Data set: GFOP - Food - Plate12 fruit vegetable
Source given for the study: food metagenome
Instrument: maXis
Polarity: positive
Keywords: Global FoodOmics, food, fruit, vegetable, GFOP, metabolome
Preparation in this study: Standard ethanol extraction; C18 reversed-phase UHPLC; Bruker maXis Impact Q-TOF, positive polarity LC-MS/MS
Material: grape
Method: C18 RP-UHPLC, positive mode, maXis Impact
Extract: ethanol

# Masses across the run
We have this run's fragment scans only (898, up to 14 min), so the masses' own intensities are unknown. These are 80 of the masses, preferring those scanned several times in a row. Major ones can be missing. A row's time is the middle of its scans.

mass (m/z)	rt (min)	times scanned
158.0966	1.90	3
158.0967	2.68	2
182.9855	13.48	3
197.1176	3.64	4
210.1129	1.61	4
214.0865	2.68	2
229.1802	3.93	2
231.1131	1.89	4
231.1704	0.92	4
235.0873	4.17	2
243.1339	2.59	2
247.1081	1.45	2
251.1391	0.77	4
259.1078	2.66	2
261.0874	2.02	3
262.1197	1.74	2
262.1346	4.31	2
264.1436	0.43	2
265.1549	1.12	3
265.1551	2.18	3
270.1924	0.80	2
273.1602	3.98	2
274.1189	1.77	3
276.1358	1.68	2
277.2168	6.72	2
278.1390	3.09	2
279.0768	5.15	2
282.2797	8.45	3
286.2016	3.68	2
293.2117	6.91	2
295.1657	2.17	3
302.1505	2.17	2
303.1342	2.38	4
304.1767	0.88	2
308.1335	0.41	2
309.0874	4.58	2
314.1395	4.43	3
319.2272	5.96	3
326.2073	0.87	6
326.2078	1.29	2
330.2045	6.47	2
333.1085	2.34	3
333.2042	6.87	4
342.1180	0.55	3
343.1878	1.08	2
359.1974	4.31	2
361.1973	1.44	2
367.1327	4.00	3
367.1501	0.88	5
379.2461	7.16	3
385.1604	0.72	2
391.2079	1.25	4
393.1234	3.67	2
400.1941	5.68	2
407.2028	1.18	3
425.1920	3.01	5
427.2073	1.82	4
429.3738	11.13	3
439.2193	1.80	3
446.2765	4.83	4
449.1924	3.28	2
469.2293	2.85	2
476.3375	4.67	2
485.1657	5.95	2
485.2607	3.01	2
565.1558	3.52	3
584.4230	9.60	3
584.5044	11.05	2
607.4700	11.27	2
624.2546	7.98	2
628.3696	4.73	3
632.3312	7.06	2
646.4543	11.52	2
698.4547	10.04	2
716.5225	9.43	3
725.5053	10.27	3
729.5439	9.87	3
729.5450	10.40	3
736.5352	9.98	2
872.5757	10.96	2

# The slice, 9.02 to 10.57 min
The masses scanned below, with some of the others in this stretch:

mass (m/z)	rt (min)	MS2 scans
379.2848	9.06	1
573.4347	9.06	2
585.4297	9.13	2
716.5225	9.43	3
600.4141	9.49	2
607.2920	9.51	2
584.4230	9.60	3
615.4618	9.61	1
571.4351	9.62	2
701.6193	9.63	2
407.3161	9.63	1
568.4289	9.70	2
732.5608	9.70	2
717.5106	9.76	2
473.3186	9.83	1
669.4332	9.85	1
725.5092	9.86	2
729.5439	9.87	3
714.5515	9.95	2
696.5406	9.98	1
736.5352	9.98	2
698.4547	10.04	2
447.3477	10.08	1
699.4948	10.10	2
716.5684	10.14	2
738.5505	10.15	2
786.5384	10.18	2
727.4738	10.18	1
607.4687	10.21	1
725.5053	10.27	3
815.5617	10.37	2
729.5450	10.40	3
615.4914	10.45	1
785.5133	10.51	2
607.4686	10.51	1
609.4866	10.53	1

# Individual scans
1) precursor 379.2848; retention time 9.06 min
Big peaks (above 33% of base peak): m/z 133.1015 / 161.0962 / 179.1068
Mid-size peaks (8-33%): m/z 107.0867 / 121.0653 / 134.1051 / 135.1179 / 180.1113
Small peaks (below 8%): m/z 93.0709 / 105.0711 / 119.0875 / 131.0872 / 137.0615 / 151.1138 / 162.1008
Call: C23H39O4+; most likely C23H38O4 as [M+H]+. No structure assigned.
Peak formulas, by exact mass:
  93.0709: C7H9+
  105.0711: C8H9+
  107.0867: C8H11+
  121.0653: C8H9O+
  133.1015: C10H13+
  135.1179: C10H15+
  161.0962: C11H13O+
  179.1068: C11H15O2+
Chance of each structure for C23H38O4 [M+H]+:
  CCCCCCCCCCCC(=O)OC1CC(C)(C)C2=CC(=O)OC2(C)C1 (in silico) (0.19)
  something else (0.81)

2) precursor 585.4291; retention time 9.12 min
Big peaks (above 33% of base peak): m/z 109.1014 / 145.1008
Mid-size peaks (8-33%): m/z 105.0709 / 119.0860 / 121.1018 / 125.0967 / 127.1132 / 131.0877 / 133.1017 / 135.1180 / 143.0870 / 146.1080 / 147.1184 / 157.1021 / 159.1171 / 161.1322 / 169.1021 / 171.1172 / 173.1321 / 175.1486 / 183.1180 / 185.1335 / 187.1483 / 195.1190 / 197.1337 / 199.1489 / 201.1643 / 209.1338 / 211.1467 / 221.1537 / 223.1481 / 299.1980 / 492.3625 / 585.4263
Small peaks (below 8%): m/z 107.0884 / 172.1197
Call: [M+H]+ of C40H56O3. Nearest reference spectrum Antheraxanthin, CC(C=CC=C(C)C=CC1=C(C)CC(O)CC1(C)C)=CC=CC=C(C)C=CC=C(C)C=CC12OC1(C)CC(O)CC2(C)C; the fit is partial, so an isomer is as likely.
Peak formulas, by exact mass:
  105.0709: C8H9+
  109.1014: C8H13+
  119.0860: C9H11+
  121.1018: C9H13+
  133.1017: C10H13+
  135.1180: C10H15+
  145.1008: C11H13+
  157.1021: C12H13+
  159.1171: C12H15+
  161.1322: C12H17+
  169.1021: C13H13+
  171.1172: C13H15+
  173.1321: C13H17+
  175.1486: C13H19+
  183.1180: C14H15+
  185.1335: C14H17+
  187.1483: C14H19+
  197.1337: C15H17+
  199.1489: C15H19+
  201.1643: C15H21+
  209.1338: C16H17+
  221.1537: C14H21O2+
  223.1481: C17H19+
  585.4263: precursor

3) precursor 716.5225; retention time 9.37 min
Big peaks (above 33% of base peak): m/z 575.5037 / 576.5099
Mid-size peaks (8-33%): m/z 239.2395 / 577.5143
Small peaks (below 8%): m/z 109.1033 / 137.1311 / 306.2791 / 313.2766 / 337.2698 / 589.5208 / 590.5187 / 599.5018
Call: Lipid: PE 34:2 (C39H74NO8P, [M+H]+).
Peak formulas, by exact mass:
  306.2791: C20H36NO+
  575.5037: C37H67O4+ (C2H8NO4P lost)
  589.5208: C38H69O4+ (CH6NO4P lost)

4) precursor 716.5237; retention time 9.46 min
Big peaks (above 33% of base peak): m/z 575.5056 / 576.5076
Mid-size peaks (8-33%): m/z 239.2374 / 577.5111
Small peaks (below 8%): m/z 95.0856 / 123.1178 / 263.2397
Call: Fragments are those of a phosphatidylethanolamine. Mass fits PE 34:2, C39H74NO8P, as [M+H]+.
Peak formulas, by exact mass:
  95.0856: C7H11+
  123.1178: C9H15+
  239.2374: C16H31O+
  575.5056: C37H67O4+ (C2H8NO4P lost)

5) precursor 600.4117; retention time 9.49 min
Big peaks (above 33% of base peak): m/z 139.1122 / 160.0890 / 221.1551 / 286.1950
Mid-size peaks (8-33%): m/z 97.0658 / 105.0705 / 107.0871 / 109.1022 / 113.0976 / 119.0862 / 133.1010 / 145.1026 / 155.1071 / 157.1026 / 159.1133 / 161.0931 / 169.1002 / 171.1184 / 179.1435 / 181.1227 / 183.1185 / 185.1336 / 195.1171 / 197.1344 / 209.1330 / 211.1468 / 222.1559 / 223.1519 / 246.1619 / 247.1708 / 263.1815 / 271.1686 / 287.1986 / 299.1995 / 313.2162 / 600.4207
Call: By mass alone: 159.1133 C7H15N2O2+, 155.1071 C9H15O2+, 139.1122 C9H15O+, 133.1010 C10H13+, 119.0862 C9H11+, 105.0705 C8H9+.

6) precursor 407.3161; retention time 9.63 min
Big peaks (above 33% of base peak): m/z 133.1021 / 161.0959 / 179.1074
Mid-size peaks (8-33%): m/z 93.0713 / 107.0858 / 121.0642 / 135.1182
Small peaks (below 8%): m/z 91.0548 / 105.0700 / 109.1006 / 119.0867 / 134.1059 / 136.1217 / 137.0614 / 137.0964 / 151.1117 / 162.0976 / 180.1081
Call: C25H43O4+; most likely C25H42O4 as [M+H]+. No structure assigned.
Peak formulas, by exact mass:
  91.0548: C7H7+
  105.0700: C8H9+
  107.0858: C8H11+
  109.1006: C8H13+
  119.0867: C9H11+
  121.0642: C8H9O+
  133.1021: C10H13+
  137.0964: C9H13O+
  151.1117: C10H15O+
  161.0959: C11H13O+
  179.1074: C11H15O2+
Chance of each structure for C25H42O4 [M+H]+:
  CCCCCCCCCCCCCC(=O)OC1CC(C)(C)C2=CC(=O)OC2(C)C1 (in silico) (0.21)
  something else (0.79)

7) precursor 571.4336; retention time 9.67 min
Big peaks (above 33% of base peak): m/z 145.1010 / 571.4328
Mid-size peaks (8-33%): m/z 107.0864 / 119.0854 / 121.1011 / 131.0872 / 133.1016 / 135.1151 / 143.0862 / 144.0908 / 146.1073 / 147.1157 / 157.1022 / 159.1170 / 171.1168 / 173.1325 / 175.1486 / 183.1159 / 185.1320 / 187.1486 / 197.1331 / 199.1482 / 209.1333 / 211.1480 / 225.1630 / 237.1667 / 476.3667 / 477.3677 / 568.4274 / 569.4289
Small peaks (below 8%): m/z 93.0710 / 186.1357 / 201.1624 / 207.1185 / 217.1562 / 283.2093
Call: By mass alone: 173.1325 C13H17+, 171.1168 C13H15+, 159.1170 C12H15+, 145.1010 C11H13+, 143.0862 C11H11+, 133.1016 C10H13+, 121.1011 C9H13+, 119.0854 C9H11+.

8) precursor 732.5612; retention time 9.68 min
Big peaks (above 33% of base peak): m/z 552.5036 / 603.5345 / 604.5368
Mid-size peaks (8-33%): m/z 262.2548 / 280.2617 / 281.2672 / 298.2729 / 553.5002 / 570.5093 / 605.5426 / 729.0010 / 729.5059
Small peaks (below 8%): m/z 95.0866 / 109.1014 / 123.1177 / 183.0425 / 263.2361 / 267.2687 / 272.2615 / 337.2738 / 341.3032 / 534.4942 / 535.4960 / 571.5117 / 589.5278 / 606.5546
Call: Composition C40H78NO10+; not identified further. This scan alone may not settle the call.

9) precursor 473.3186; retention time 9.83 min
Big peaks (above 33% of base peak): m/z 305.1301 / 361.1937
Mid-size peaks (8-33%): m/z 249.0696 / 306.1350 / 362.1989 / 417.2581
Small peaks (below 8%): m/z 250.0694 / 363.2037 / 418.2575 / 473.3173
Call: C29H46O3P+; most likely C29H45O3P as [M+H]+. No structure assigned.
Peak formulas, by exact mass:
  305.1301: C17H22O3P+ (C12H24 lost)
  361.1937: C21H30O3P+ (C8H16 lost)
  473.3173: precursor
Chance of each structure for C29H45O3P [M+H]+:
  CC(C)(C)c1ccc(OP(C)(=O)Oc2ccc(C(C)(C)C)cc2C(C)(C)C)c(C(C)(C)C)c1 (0.25)
  bis(2,4-ditert-butylphenyl) methyl phosphite, COP(Oc1ccc(C(C)(C)C)cc1C(C)(C)C)Oc1ccc(C(C)(C)C)cc1C(C)(C)C (0.14)
  Cc1cc(C(C)(C)C)c(OP(O)Oc2ccc(C(C)(C)C)cc2C(C)(C)C)c(C(C)(C)C)c1 (0.11)
  something else (0.50)

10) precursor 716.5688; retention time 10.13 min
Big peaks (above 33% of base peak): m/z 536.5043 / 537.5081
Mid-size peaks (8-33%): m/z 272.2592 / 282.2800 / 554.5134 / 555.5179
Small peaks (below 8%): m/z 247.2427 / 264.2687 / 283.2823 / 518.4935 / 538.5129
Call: C40H78NO9+; most likely C40H77NO9 as [M+H]+. No structure assigned. Class: Sphingolipids.
Peak formulas, by exact mass:
  247.2427: C18H31+
  264.2687: C18H34N+
  272.2592: C16H34NO2+
  282.2800: C18H36NO+
  518.4935: C34H64NO2+ (C6H14O7 lost)
  536.5043: C34H66NO3+ (C6H12O6 lost)
  554.5134: C34H68NO4+ (C6H10O5 lost)

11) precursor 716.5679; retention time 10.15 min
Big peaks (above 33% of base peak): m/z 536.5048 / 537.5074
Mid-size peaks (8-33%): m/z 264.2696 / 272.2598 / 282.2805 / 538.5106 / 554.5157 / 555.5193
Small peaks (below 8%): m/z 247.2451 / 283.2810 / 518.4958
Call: C40H78NO9+; most likely C40H77NO9 as [M+H]+. No structure assigned. Class: Sphingolipids.
Peak formulas, by exact mass:
  264.2696: C18H34N+
  272.2598: C16H34NO2+
  282.2805: C18H36NO+
  518.4958: C34H64NO2+ (C6H14O7 lost)
  536.5048: C34H66NO3+ (C6H12O6 lost)
  554.5157: C34H68NO4+ (C6H10O5 lost)

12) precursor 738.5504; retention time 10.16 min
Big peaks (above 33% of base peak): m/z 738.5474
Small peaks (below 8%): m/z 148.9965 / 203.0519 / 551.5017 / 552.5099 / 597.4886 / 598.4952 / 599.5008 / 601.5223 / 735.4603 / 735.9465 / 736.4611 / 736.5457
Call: Appears at about the same time as scan 10, and together they fit one molecule, C40H77NO9, as [M+H]+ there and [M+Na]+ here. Probably HexCer 34:1;O3, C40H77NO9, as [M+Na]+. This ion alone may not settle the call.
Peak formulas, by exact mass:
  551.5017: C33H68NaO4+ (C7H9NO5 lost)
  599.5008: C37H68NaO4+ (C3H9NO5 lost)
  601.5223: C39H69O4+

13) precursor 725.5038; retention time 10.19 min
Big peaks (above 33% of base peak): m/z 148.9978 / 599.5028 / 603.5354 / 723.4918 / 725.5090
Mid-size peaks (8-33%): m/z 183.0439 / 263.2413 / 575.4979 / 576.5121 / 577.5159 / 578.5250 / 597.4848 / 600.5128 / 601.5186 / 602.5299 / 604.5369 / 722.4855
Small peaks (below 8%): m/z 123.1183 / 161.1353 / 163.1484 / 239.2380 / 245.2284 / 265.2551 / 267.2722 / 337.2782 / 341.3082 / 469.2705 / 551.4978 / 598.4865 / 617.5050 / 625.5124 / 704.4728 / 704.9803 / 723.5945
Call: Best ion formula, uncertain: C41H72O8P+. What was isolated is the M+2 isotope of that ion.

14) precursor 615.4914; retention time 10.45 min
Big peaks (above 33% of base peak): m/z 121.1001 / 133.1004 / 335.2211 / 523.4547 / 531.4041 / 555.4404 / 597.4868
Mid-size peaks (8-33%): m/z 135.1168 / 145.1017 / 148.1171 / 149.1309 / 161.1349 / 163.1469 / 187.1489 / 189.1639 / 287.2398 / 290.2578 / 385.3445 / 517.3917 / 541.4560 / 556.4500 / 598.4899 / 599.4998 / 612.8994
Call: By mass alone: 145.1017 C11H13+, 135.1168 C10H15+.

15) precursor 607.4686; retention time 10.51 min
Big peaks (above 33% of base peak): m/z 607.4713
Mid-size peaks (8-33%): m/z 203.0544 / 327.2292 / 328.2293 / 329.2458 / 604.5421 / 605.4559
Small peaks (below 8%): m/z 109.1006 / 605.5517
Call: C38H64NaO4+; most likely C38H64O4 as [M+Na]+. No structure assigned.

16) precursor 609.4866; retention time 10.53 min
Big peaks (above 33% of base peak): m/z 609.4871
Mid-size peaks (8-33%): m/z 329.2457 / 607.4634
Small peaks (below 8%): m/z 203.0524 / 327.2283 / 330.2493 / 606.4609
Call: C38H66NaO4+; most likely C38H66O4 as [M+Na]+. No structure assigned.

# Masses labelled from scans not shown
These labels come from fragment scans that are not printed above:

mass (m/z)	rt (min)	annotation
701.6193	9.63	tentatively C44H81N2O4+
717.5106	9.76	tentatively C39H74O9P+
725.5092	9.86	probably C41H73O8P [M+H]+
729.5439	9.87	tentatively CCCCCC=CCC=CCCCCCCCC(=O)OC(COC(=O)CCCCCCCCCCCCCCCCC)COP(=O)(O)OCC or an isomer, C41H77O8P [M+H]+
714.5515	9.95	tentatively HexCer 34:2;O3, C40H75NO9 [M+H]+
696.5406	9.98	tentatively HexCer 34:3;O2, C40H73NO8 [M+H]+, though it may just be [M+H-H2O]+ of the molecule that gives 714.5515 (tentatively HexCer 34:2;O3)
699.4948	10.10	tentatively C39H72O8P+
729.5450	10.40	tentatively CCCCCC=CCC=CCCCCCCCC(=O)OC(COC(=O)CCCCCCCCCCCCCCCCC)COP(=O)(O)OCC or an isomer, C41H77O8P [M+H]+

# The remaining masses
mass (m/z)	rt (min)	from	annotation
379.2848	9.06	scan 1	probably C23H38O4 [M+H]+
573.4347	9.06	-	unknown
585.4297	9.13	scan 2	tentatively Antheraxanthin or an isomer, C40H56O3 [M+H]+
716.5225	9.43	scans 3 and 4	PE 34:2, C39H74NO8P [M+H]+
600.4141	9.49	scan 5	unknown
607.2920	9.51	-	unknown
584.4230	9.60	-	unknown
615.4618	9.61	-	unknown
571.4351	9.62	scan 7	unknown
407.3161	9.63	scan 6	probably C25H42O4 [M+H]+
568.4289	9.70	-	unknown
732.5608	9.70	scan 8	probably C40H78NO10+
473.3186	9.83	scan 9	probably C29H45O3P [M+H]+
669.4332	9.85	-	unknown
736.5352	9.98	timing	probably [M+Na]+ of the molecule that gives 714.5515 (tentatively HexCer 34:2;O3)
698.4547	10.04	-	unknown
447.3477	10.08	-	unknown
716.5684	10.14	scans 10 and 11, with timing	probably [M+H]+ of the molecule that gives 738.5505 (likely HexCer 34:1;O3)
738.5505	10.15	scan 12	likely HexCer 34:1;O3, C40H77NO9 [M+Na]+
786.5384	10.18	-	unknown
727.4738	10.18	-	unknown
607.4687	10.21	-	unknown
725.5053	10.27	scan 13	perhaps an isotope peak of C41H72O8P+
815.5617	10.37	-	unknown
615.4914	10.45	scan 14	unknown
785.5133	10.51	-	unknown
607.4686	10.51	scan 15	probably C38H64O4 [M+Na]+
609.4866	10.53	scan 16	probably C38H66O4 [M+Na]+

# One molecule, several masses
- At 9.95 min, 2 masses probably come from one molecule, tentatively HexCer 34:2;O3 (C40H75NO9): 714.5515 [M+H]+ and 736.5352 [M+Na]+.
- At 10.15 min, 2 masses probably come from one molecule, likely HexCer 34:1;O3 (C40H77NO9): 738.5505 [M+Na]+ and 716.5684 [M+H]+.